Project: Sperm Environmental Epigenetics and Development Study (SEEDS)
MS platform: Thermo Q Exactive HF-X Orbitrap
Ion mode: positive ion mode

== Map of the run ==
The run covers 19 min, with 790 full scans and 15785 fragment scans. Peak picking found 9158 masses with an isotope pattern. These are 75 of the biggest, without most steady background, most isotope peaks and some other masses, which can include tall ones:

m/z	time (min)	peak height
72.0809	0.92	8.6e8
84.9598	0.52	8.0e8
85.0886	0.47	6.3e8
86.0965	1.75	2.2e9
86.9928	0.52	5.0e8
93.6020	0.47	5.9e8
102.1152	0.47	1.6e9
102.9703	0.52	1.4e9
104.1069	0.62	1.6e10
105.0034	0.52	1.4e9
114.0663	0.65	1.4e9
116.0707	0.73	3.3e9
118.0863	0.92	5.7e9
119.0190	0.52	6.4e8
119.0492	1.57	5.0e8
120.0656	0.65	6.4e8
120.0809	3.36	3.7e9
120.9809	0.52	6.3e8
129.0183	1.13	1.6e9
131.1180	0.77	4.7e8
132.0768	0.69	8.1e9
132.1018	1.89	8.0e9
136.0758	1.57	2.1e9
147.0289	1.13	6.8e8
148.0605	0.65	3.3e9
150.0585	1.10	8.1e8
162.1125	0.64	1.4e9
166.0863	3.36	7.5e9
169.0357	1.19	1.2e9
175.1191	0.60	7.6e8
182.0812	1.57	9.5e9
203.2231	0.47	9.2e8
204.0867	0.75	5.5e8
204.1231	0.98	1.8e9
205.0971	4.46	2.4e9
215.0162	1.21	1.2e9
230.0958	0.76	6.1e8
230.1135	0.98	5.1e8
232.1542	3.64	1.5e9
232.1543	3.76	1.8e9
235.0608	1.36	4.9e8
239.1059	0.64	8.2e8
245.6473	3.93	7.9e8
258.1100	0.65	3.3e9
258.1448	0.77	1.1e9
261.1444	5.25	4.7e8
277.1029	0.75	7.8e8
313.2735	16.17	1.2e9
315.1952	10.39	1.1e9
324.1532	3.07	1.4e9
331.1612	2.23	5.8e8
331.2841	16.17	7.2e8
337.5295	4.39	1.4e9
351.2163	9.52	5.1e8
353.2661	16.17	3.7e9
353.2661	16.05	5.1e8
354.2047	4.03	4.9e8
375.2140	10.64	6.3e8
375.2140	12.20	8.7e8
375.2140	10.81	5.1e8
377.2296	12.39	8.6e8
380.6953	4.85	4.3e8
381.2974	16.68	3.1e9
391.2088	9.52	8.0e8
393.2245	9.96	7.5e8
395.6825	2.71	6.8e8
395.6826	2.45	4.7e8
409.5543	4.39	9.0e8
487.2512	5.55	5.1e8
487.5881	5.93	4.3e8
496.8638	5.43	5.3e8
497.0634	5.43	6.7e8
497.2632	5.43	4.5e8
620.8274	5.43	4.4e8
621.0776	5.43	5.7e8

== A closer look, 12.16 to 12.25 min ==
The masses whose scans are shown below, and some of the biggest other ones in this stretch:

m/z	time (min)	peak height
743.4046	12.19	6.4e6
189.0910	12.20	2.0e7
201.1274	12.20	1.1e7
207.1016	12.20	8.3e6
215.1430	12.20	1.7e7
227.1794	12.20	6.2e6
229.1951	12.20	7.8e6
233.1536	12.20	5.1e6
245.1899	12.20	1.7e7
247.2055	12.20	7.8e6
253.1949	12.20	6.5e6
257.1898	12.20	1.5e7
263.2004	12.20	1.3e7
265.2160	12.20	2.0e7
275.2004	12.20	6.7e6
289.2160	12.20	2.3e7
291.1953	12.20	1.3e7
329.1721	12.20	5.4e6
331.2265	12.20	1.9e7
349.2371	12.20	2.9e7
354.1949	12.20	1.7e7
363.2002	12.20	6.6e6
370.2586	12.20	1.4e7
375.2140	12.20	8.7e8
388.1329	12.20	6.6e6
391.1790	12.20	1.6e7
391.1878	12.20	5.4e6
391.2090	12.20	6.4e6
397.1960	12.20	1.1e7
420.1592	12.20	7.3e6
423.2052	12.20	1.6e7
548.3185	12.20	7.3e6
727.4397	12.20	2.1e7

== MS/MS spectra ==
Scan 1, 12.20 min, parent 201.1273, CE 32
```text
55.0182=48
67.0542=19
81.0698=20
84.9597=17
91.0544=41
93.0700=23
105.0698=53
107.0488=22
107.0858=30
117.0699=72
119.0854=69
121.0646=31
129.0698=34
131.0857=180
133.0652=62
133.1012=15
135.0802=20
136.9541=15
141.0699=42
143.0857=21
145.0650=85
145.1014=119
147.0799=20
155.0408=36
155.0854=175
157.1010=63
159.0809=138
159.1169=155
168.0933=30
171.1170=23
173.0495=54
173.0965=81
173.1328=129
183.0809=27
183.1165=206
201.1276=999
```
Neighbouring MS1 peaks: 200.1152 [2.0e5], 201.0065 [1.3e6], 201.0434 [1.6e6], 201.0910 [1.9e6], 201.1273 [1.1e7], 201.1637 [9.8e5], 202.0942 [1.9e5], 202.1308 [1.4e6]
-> The ion is C14H17O+. Estimated probability 0.99.
Assigned peaks: 201.1276 C14H17O+ (precursor) | 183.1165 C14H15+ | 173.1328 C13H17+ | 173.0965 C12H13O+ | 171.1170 C13H15+ | 168.0933 C13H12+• | 159.1169 C12H15+ | 159.0809 C11H11O+ | 157.1010 C12H13+ | 155.0854 C12H11+ | 147.0799 C10H11O+ | 145.1014 C11H13+ | 145.0650 C10H9O+ | 143.0857 C11H11+ | 141.0699 C11H9+ | 135.0802 C9H11O+ | 133.1012 C10H13+ | 133.0652 C9H9O+ | 131.0857 C10H11+ | 129.0698 C10H9+ | 121.0646 C8H9O+ | 119.0854 C9H11+ | 117.0699 C9H9+ | 107.0858 C8H11+ | 107.0488 C7H7O+ | 105.0698 C8H9+ | 93.0700 C7H9+ | 91.0544 C7H7+ | 81.0698 C6H9+ | 67.0542 C5H7+ | 55.0182 C3H3O+

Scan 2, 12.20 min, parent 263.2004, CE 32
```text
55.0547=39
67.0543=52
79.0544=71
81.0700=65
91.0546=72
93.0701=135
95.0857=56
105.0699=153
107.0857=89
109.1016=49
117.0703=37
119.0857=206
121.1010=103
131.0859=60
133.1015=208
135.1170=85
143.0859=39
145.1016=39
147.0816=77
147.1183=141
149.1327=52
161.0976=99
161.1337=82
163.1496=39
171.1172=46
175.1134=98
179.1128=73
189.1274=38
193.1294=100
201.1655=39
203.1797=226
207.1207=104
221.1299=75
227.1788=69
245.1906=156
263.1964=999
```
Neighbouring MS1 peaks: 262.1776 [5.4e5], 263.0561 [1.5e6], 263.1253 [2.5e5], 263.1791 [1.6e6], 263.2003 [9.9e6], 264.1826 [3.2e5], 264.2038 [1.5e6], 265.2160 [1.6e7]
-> Losses from the precursor: H2O to 245.1906, 2 H2O to 227.1788, C2H4O2 to 203.1797. Tentative formulas, best first: C17H27O2+ 0.90. Assuming C17H27O2+: fragments: 245.1906 C17H25O+, 227.1788 C17H23+, 203.1797 C15H23+, 189.1274 C13H17O+, 149.1327 C11H17+, 145.1016 C11H13+, 143.0859 C11H11+, 135.1170 C10H15+, 133.1015 C10H13+, 131.0859 C10H11+, 121.1010 C9H13+, 119.0857 C9H11+, 117.0703 C9H9+, 109.1016 C8H13+, 107.0857 C8H11+, 105.0699 C8H9+, 95.0857 C7H11+, 93.0701 C7H9+, 91.0546 C7H7+, 81.0700 C6H9+, 79.0544 C6H7+, 67.0543 C5H7+, 55.0547 C4H7+. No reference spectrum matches.

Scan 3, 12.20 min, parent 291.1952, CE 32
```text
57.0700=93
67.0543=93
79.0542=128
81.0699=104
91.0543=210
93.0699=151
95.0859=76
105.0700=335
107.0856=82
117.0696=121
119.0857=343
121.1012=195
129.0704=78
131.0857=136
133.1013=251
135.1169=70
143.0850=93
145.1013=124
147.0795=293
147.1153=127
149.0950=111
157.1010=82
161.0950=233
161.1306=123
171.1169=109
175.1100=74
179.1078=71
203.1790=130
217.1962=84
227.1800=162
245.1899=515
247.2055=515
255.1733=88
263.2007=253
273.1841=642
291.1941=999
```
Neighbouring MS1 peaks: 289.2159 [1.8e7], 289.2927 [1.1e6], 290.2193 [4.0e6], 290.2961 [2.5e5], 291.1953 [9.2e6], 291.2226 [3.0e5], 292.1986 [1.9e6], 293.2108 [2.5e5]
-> The ion is C18H27O3+. Estimated probability 1.00.
Assigned peaks: 291.1941 C18H27O3+ (precursor) | 273.1841 C18H25O2+ | 263.2007 C17H27O2+ | 247.2055 C17H27O+ | 245.1899 C17H25O+ | 227.1800 C17H23+ | 217.1962 C16H25+ | 203.1790 C15H23+ | 179.1078 C11H15O2+ | 171.1169 C13H15+ | 157.1010 C12H13+ | 145.1013 C11H13+ | 143.0850 C11H11+ | 135.1169 C10H15+ | 133.1013 C10H13+ | 131.0857 C10H11+ | 129.0704 C10H9+ | 121.1012 C9H13+ | 119.0857 C9H11+ | 117.0696 C9H9+ | 107.0856 C8H11+ | 105.0700 C8H9+ | 95.0859 C7H11+ | 93.0699 C7H9+ | 91.0543 C7H7+ | 81.0699 C6H9+ | 79.0542 C6H7+ | 67.0543 C5H7+ | 57.0700 C4H9+

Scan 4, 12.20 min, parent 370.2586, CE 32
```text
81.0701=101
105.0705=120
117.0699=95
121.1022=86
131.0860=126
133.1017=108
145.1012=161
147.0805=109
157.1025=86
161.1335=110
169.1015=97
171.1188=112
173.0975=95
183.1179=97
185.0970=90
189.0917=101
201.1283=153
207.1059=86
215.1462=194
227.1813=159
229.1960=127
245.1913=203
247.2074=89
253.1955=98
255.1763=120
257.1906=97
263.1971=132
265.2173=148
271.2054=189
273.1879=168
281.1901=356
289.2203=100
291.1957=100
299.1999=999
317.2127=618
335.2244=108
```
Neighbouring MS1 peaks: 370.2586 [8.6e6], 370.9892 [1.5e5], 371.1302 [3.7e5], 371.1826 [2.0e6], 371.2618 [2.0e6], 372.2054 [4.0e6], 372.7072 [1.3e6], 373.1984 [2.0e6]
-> Likely Prostaglandin E2, CCCCCC(O)C=CC1C(O)CC(=O)C1CC=CCCCC(=O)O or a close isomer (C20H32O5, [M+NH4]+). Estimated probability 0.83.
Assigned peaks: 299.1999 C20H27O2+ | 291.1957 C18H27O3+ | 281.1901 C20H25O+ | 271.2054 C19H27O+ | 265.2173 C17H29O2+ | 257.1906 C18H25O+ | 253.1955 C19H25+ | 229.1960 C17H25+ | 201.1283 C14H17O+ | 189.0917 C12H13O2+ | 185.0970 C13H13O+ | 183.1179 C14H15+ | 169.1015 C13H13+ | 161.1335 C12H17+ | 147.0805 C10H11O+ | 145.1012 C11H13+ | 133.1017 C10H13+ | 131.0860 C10H11+ | 121.1022 C9H13+ | 117.0699 C9H9+ | 105.0705 C8H9+ | 81.0701 C6H9+
Ranked candidates for C20H32O5 [M+NH4]+: Prostaglandin E2, CCCCCC(O)C=CC1C(O)CC(=O)C1CC=CCCCC(=O)O 0.49 | CCCCCC=CCC1C(=O)CC(O)C1C=CC(O)CCCC(=O)O 0.09 | none of these 0.42

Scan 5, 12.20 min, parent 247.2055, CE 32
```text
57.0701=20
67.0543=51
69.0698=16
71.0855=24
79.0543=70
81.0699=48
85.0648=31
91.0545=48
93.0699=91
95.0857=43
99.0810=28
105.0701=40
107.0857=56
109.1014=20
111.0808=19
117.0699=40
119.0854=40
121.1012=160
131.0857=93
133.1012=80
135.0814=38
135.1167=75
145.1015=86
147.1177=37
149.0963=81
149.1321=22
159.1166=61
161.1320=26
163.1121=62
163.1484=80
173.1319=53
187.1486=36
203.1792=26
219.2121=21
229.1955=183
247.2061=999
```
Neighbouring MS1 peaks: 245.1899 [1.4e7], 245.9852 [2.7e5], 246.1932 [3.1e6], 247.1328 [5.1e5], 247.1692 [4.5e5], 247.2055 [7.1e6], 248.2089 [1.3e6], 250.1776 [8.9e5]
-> Comes out with scan 3, which has this ion among its fragments, so it may be a piece formed before the scan. Without that clue: The ion is C17H27O+. Estimated probability 1.00.
Assigned peaks: 247.2061 C17H27O+ (precursor) | 229.1955 C17H25+ | 203.1792 C15H23+ | 187.1486 C14H19+ | 173.1319 C13H17+ | 163.1484 C12H19+ | 163.1121 C11H15O+ | 161.1320 C12H17+ | 159.1166 C12H15+ | 149.1321 C11H17+ | 149.0963 C10H13O+ | 147.1177 C11H15+ | 145.1015 C11H13+ | 135.1167 C10H15+ | 135.0814 C9H11O+ | 133.1012 C10H13+ | 131.0857 C10H11+ | 121.1012 C9H13+ | 119.0854 C9H11+ | 117.0699 C9H9+ | 111.0808 C7H11O+ | 109.1014 C8H13+ | 107.0857 C8H11+ | 105.0701 C8H9+ | 99.0810 C6H11O+ | 95.0857 C7H11+ | 93.0699 C7H9+ | 91.0545 C7H7+ | 85.0648 C5H9O+ | 81.0699 C6H9+ | 79.0543 C6H7+ | 71.0855 C5H11+ | 69.0698 C5H9+ | 67.0543 C5H7+ | 57.0701 C4H9+

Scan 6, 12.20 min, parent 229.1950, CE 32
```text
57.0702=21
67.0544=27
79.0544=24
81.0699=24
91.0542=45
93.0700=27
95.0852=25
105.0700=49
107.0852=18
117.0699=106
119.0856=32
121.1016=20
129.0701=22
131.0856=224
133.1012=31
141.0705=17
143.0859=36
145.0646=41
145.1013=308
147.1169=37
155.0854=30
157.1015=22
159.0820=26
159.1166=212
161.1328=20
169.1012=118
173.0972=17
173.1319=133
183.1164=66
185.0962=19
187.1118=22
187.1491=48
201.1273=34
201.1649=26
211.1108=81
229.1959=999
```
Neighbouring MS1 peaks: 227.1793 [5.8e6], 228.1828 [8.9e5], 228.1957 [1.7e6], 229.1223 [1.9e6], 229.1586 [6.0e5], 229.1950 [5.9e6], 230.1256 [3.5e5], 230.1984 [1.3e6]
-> Elutes with scan 4, which has this ion among its fragments, so it may be a piece broken off in the ion source. Going by this scan only: The ion is C17H25+. Estimated probability 1.00.
Assigned peaks: 229.1959 C17H25+ (precursor) | 187.1491 C14H19+ | 173.1319 C13H17+ | 161.1328 C12H17+ | 159.1166 C12H15+ | 157.1015 C12H13+ | 147.1169 C11H15+ | 145.1013 C11H13+ | 143.0859 C11H11+ | 133.1012 C10H13+ | 131.0856 C10H11+ | 129.0701 C10H9+ | 121.1016 C9H13+ | 119.0856 C9H11+ | 117.0699 C9H9+ | 107.0852 C8H11+ | 105.0700 C8H9+ | 95.0852 C7H11+ | 93.0700 C7H9+ | 91.0542 C7H7+ | 81.0699 C6H9+ | 79.0544 C6H7+ | 67.0544 C5H7+ | 57.0702 C4H9+

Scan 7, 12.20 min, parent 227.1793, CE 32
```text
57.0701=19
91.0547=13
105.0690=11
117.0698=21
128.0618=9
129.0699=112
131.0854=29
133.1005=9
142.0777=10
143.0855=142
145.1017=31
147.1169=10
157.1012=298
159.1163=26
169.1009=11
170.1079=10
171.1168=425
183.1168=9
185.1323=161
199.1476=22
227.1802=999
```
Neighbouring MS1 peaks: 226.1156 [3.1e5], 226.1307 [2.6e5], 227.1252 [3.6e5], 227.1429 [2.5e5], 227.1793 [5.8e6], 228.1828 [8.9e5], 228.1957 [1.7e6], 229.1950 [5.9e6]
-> Comes out with scan 3, which has this ion among its fragments, so it may be a piece formed before the scan. From this scan alone: The ion is C17H23+. Estimated probability 1.00.
Assigned peaks: 227.1802 C17H23+ (precursor) | 199.1476 C15H19+ | 185.1323 C14H17+ | 171.1168 C13H15+ | 159.1163 C12H15+ | 157.1012 C12H13+ | 145.1017 C11H13+ | 143.0855 C11H11+ | 131.0854 C10H11+ | 129.0699 C10H9+ | 117.0698 C9H9+ | 57.0701 C4H9+

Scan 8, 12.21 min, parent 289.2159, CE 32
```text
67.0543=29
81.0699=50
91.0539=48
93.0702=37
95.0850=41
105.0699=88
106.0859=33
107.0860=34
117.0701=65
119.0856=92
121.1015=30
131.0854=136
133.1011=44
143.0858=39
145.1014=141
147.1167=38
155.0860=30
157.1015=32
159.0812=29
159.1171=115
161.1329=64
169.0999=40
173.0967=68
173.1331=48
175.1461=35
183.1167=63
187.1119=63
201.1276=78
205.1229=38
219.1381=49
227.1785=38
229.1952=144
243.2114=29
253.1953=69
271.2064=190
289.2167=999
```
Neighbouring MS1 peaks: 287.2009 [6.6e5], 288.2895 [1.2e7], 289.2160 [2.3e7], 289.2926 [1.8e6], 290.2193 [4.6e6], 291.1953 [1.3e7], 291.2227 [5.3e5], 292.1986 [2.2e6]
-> The ion is C19H29O2+. Estimated probability 1.00.
Assigned peaks: 289.2167 C19H29O2+ (precursor) | 271.2064 C19H27O+ | 253.1953 C19H25+ | 243.2114 C18H27+ | 229.1952 C17H25+ | 219.1381 C14H19O2+ | 205.1229 C13H17O2+ | 201.1276 C14H17O+ | 187.1119 C13H15O+ | 173.1331 C13H17+ | 173.0967 C12H13O+ | 161.1329 C12H17+ | 159.1171 C12H15+ | 159.0812 C11H11O+ | 157.1015 C12H13+ | 155.0860 C12H11+ | 147.1167 C11H15+ | 145.1014 C11H13+ | 143.0858 C11H11+ | 133.1011 C10H13+ | 131.0854 C10H11+ | 121.1015 C9H13+ | 119.0856 C9H11+ | 117.0701 C9H9+ | 107.0860 C8H11+ | 105.0699 C8H9+ | 95.0850 C7H11+ | 93.0702 C7H9+ | 91.0539 C7H7+ | 81.0699 C6H9+ | 67.0543 C5H7+

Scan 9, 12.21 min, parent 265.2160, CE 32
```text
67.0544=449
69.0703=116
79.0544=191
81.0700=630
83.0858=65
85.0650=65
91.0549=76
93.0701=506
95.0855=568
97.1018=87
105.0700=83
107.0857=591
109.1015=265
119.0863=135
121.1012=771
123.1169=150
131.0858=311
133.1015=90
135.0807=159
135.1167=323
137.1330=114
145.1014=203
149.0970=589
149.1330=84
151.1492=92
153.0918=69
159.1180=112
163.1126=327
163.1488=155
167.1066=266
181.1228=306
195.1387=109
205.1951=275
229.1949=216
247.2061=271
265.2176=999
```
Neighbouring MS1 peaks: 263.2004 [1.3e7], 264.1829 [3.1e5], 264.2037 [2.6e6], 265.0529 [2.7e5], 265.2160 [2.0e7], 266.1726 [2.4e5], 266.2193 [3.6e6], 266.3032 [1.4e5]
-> The ion is C17H29O2+. Estimated probability 1.00.
Assigned peaks: 265.2176 C17H29O2+ (precursor) | 247.2061 C17H27O+ | 229.1949 C17H25+ | 205.1951 C15H25+ | 195.1387 C12H19O2+ | 181.1228 C11H17O2+ | 167.1066 C10H15O2+ | 163.1488 C12H19+ | 163.1126 C11H15O+ | 153.0918 C9H13O2+ | 151.1492 C11H19+ | 149.1330 C11H17+ | 149.0970 C10H13O+ | 145.1014 C11H13+ | 137.1330 C10H17+ | 135.1167 C10H15+ | 135.0807 C9H11O+ | 133.1015 C10H13+ | 131.0858 C10H11+ | 123.1169 C9H15+ | 121.1012 C9H13+ | 119.0863 C9H11+ | 109.1015 C8H13+ | 107.0857 C8H11+ | 105.0700 C8H9+ | 97.1018 C7H13+ | 95.0855 C7H11+ | 93.0701 C7H9+ | 91.0549 C7H7+ | 85.0650 C5H9O+ | 83.0858 C6H11+ | 81.0700 C6H9+ | 79.0544 C6H7+ | 69.0703 C5H9+ | 67.0544 C5H7+

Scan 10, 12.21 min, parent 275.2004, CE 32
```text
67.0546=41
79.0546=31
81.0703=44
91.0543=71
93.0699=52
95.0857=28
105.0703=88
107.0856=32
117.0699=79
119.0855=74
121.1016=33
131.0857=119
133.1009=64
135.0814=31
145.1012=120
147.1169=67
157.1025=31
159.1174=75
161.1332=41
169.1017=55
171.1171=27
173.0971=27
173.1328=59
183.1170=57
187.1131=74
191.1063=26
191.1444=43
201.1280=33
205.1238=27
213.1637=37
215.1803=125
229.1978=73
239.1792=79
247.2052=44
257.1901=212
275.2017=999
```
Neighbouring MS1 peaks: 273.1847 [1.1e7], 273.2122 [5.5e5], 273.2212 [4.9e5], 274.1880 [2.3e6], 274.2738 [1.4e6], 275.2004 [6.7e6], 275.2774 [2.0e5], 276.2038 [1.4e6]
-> The ion is C18H27O2+. Estimated probability 1.00.
Assigned peaks: 275.2017 C18H27O2+ (precursor) | 257.1901 C18H25O+ | 247.2052 C17H27O+ | 239.1792 C18H23+ | 215.1803 C16H23+ | 213.1637 C16H21+ | 201.1280 C14H17O+ | 191.1063 C12H15O2+ | 173.1328 C13H17+ | 173.0971 C12H13O+ | 171.1171 C13H15+ | 161.1332 C12H17+ | 159.1174 C12H15+ | 147.1169 C11H15+ | 145.1012 C11H13+ | 135.0814 C9H11O+ | 133.1009 C10H13+ | 131.0857 C10H11+ | 121.1016 C9H13+ | 119.0855 C9H11+ | 117.0699 C9H9+ | 107.0856 C8H11+ | 105.0703 C8H9+ | 95.0857 C7H11+ | 93.0699 C7H9+ | 91.0543 C7H7+ | 81.0703 C6H9+ | 79.0546 C6H7+ | 67.0546 C5H7+

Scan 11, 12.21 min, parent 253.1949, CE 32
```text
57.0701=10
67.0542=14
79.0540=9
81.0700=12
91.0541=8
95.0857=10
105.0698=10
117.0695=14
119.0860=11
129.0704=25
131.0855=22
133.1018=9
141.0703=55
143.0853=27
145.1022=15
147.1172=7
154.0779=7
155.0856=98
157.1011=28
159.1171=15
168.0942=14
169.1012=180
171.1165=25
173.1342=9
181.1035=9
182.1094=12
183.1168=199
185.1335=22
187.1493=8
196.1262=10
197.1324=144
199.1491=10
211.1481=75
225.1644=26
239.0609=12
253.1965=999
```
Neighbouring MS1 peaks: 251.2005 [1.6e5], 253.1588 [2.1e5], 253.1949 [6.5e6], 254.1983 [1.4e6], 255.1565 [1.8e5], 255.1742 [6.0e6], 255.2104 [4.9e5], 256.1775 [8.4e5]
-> Elutes with scan 8, whose fragments include this mass, so it may be a piece broken off in the ion source. Going by this scan only: The ion is C19H25+. Estimated probability 0.99.
Assigned peaks: 253.1965 C19H25+ (precursor) | 225.1644 C17H21+ | 211.1481 C16H19+ | 199.1491 C15H19+ | 197.1324 C15H17+ | 185.1335 C14H17+ | 183.1168 C14H15+ | 171.1165 C13H15+ | 169.1012 C13H13+ | 159.1171 C12H15+ | 157.1011 C12H13+ | 155.0856 C12H11+ | 145.1022 C11H13+ | 143.0853 C11H11+ | 141.0703 C11H9+ | 133.1018 C10H13+ | 131.0855 C10H11+ | 129.0704 C10H9+ | 119.0860 C9H11+ | 117.0695 C9H9+ | 105.0698 C8H9+ | 95.0857 C7H11+ | 91.0541 C7H7+ | 81.0700 C6H9+ | 79.0540 C6H7+ | 67.0542 C5H7+ | 57.0701 C4H9+

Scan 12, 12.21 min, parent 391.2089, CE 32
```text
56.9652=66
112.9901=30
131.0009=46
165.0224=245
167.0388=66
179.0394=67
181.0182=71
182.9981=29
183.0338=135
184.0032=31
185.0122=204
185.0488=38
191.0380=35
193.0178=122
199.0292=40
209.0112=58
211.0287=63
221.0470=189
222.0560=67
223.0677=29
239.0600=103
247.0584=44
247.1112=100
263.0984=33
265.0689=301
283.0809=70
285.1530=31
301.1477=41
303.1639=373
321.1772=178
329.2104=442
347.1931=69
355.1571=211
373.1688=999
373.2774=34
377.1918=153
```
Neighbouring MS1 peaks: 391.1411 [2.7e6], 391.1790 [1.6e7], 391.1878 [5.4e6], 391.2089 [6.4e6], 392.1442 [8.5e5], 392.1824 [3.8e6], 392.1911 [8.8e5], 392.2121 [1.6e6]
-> Best ion formula, uncertain: C20H32NaO6+. This scan alone may not settle the call. The spectrum may be mixed.

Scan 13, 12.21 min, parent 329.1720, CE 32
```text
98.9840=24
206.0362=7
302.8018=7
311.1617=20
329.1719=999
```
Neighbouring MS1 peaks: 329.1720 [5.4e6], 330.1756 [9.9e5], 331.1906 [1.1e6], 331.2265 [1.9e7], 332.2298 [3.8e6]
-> Best ion formula, uncertain: C18H26NaO4+. Estimated probability 0.51.
Assigned peaks: 329.1719 C18H26NaO4+ (precursor) | 311.1617 C18H24NaO3+

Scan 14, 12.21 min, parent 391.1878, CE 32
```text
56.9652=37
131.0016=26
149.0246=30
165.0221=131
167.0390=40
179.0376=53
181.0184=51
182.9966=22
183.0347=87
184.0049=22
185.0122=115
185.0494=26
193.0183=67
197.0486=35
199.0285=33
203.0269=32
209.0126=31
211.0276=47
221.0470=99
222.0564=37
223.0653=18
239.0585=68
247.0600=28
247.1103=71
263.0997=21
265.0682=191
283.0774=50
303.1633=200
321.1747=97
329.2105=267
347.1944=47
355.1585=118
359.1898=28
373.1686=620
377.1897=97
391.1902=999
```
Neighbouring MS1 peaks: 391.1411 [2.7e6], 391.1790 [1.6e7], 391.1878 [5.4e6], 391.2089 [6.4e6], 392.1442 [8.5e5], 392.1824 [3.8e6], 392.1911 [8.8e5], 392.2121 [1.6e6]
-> Appears at about the same time as scan 4, and together they fit one molecule, C20H32O5, as [M+NH4]+ there and [M+K]+ here. The ion is then C20H32KO5+.

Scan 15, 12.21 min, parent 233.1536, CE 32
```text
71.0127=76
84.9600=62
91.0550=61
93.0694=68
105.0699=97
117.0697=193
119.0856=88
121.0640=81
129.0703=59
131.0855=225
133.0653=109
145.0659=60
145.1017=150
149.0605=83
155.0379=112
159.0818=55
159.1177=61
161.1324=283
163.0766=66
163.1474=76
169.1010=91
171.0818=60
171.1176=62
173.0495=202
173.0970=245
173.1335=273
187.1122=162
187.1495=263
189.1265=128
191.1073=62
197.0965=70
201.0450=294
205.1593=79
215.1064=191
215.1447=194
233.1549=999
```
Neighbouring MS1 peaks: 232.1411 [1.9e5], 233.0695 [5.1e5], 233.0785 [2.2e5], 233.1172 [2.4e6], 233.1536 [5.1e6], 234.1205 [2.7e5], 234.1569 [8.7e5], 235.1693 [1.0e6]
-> The ion is C15H21O2+. Estimated probability 1.00.
Assigned peaks: 233.1549 C15H21O2+ (precursor) | 205.1593 C14H21O+ | 191.1073 C12H15O2+ | 187.1122 C13H15O+ | 173.1335 C13H17+ | 173.0970 C12H13O+ | 171.1176 C13H15+ | 169.1010 C13H13+ | 163.1474 C12H19+ | 161.1324 C12H17+ | 159.1177 C12H15+ | 149.0605 C9H9O2+ | 145.1017 C11H13+ | 145.0659 C10H9O+ | 133.0653 C9H9O+ | 131.0855 C10H11+ | 129.0703 C10H9+ | 121.0640 C8H9O+ | 119.0856 C9H11+ | 117.0697 C9H9+ | 105.0699 C8H9+ | 93.0694 C7H9+ | 91.0550 C7H7+ | 71.0127 C3H3O2+

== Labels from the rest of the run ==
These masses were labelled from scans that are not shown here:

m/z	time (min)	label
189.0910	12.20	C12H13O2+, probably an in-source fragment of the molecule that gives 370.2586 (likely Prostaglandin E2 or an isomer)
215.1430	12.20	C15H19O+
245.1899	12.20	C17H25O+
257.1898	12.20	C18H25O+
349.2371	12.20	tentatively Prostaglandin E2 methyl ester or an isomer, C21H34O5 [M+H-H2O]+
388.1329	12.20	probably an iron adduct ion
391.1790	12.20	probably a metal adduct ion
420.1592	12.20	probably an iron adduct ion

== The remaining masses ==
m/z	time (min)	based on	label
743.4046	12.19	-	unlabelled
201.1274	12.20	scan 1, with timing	C14H17O+, probably an in-source fragment of the molecule that gives 289.2160 (C19H29O2+)
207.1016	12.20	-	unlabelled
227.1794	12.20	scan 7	C17H23+
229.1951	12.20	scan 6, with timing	C17H25+, probably an in-source fragment of the molecule that gives 370.2586 (likely Prostaglandin E2 or an isomer)
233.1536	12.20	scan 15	C15H21O2+
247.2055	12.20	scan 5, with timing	probably [M+H-H2O]+ of the molecule that gives 265.2160 (C17H28O2)
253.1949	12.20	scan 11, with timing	C19H25+, probably an in-source fragment of the molecule that gives 289.2160 (C19H29O2+)
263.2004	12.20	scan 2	unlabelled
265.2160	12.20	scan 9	C17H29O2+, which with 247.2055 fits [M+H]+ of C17H28O2
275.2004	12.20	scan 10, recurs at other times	C18H27O2+ (perhaps background, or a peak's tail)
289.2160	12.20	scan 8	C19H29O2+
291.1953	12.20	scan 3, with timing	C18H27O3+, probably an in-source fragment of the molecule that gives 370.2586 (likely Prostaglandin E2 or an isomer)
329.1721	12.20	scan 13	tentatively C18H26NaO4+
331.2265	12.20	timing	probably [M+H-2H2O]+ of the molecule that gives 349.2371 (tentatively Prostaglandin E2 methyl ester or an isomer)
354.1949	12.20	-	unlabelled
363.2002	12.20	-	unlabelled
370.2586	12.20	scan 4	likely Prostaglandin E2 or an isomer, C20H32O5 [M+NH4]+
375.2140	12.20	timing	probably [M+Na]+ of the molecule that gives 370.2586 (likely Prostaglandin E2 or an isomer)
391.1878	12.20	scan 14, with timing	probably [M+K]+ of the molecule that gives 370.2586 (likely Prostaglandin E2 or an isomer)
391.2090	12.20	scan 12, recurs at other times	tentatively C20H32NaO6+ (the spectrum may be mixed) (perhaps background, or a peak's tail)
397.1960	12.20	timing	probably [M+2Na-H]+ of the molecule that gives 370.2586 (likely Prostaglandin E2 or an isomer)
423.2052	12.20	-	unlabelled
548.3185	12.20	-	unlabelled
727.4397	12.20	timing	probably [2M+Na]+ of the molecule that gives 370.2586 (likely Prostaglandin E2 or an isomer)

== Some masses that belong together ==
- At 12.20 min, 8 masses probably come from one molecule, likely Prostaglandin E2 or an isomer (C20H32O5): 370.2586 [M+NH4]+, 375.2140 [M+Na]+, 391.1878 [M+K]+, 397.1960 [M+2Na-H]+, 727.4397 [2M+Na]+, 189.0910 fragment, 229.1951 fragment and 291.1953 fragment.
- At 12.20 min, 2 masses probably come from one molecule, tentatively Prostaglandin E2 methyl ester or an isomer (C21H34O5): 349.2371 [M+H-H2O]+ and 331.2265 [M+H-2H2O]+.
- At 12.20 min, 2 masses probably come from one molecule, C17H28O2: 265.2160 [M+H]+ and 247.2055 [M+H-H2O]+.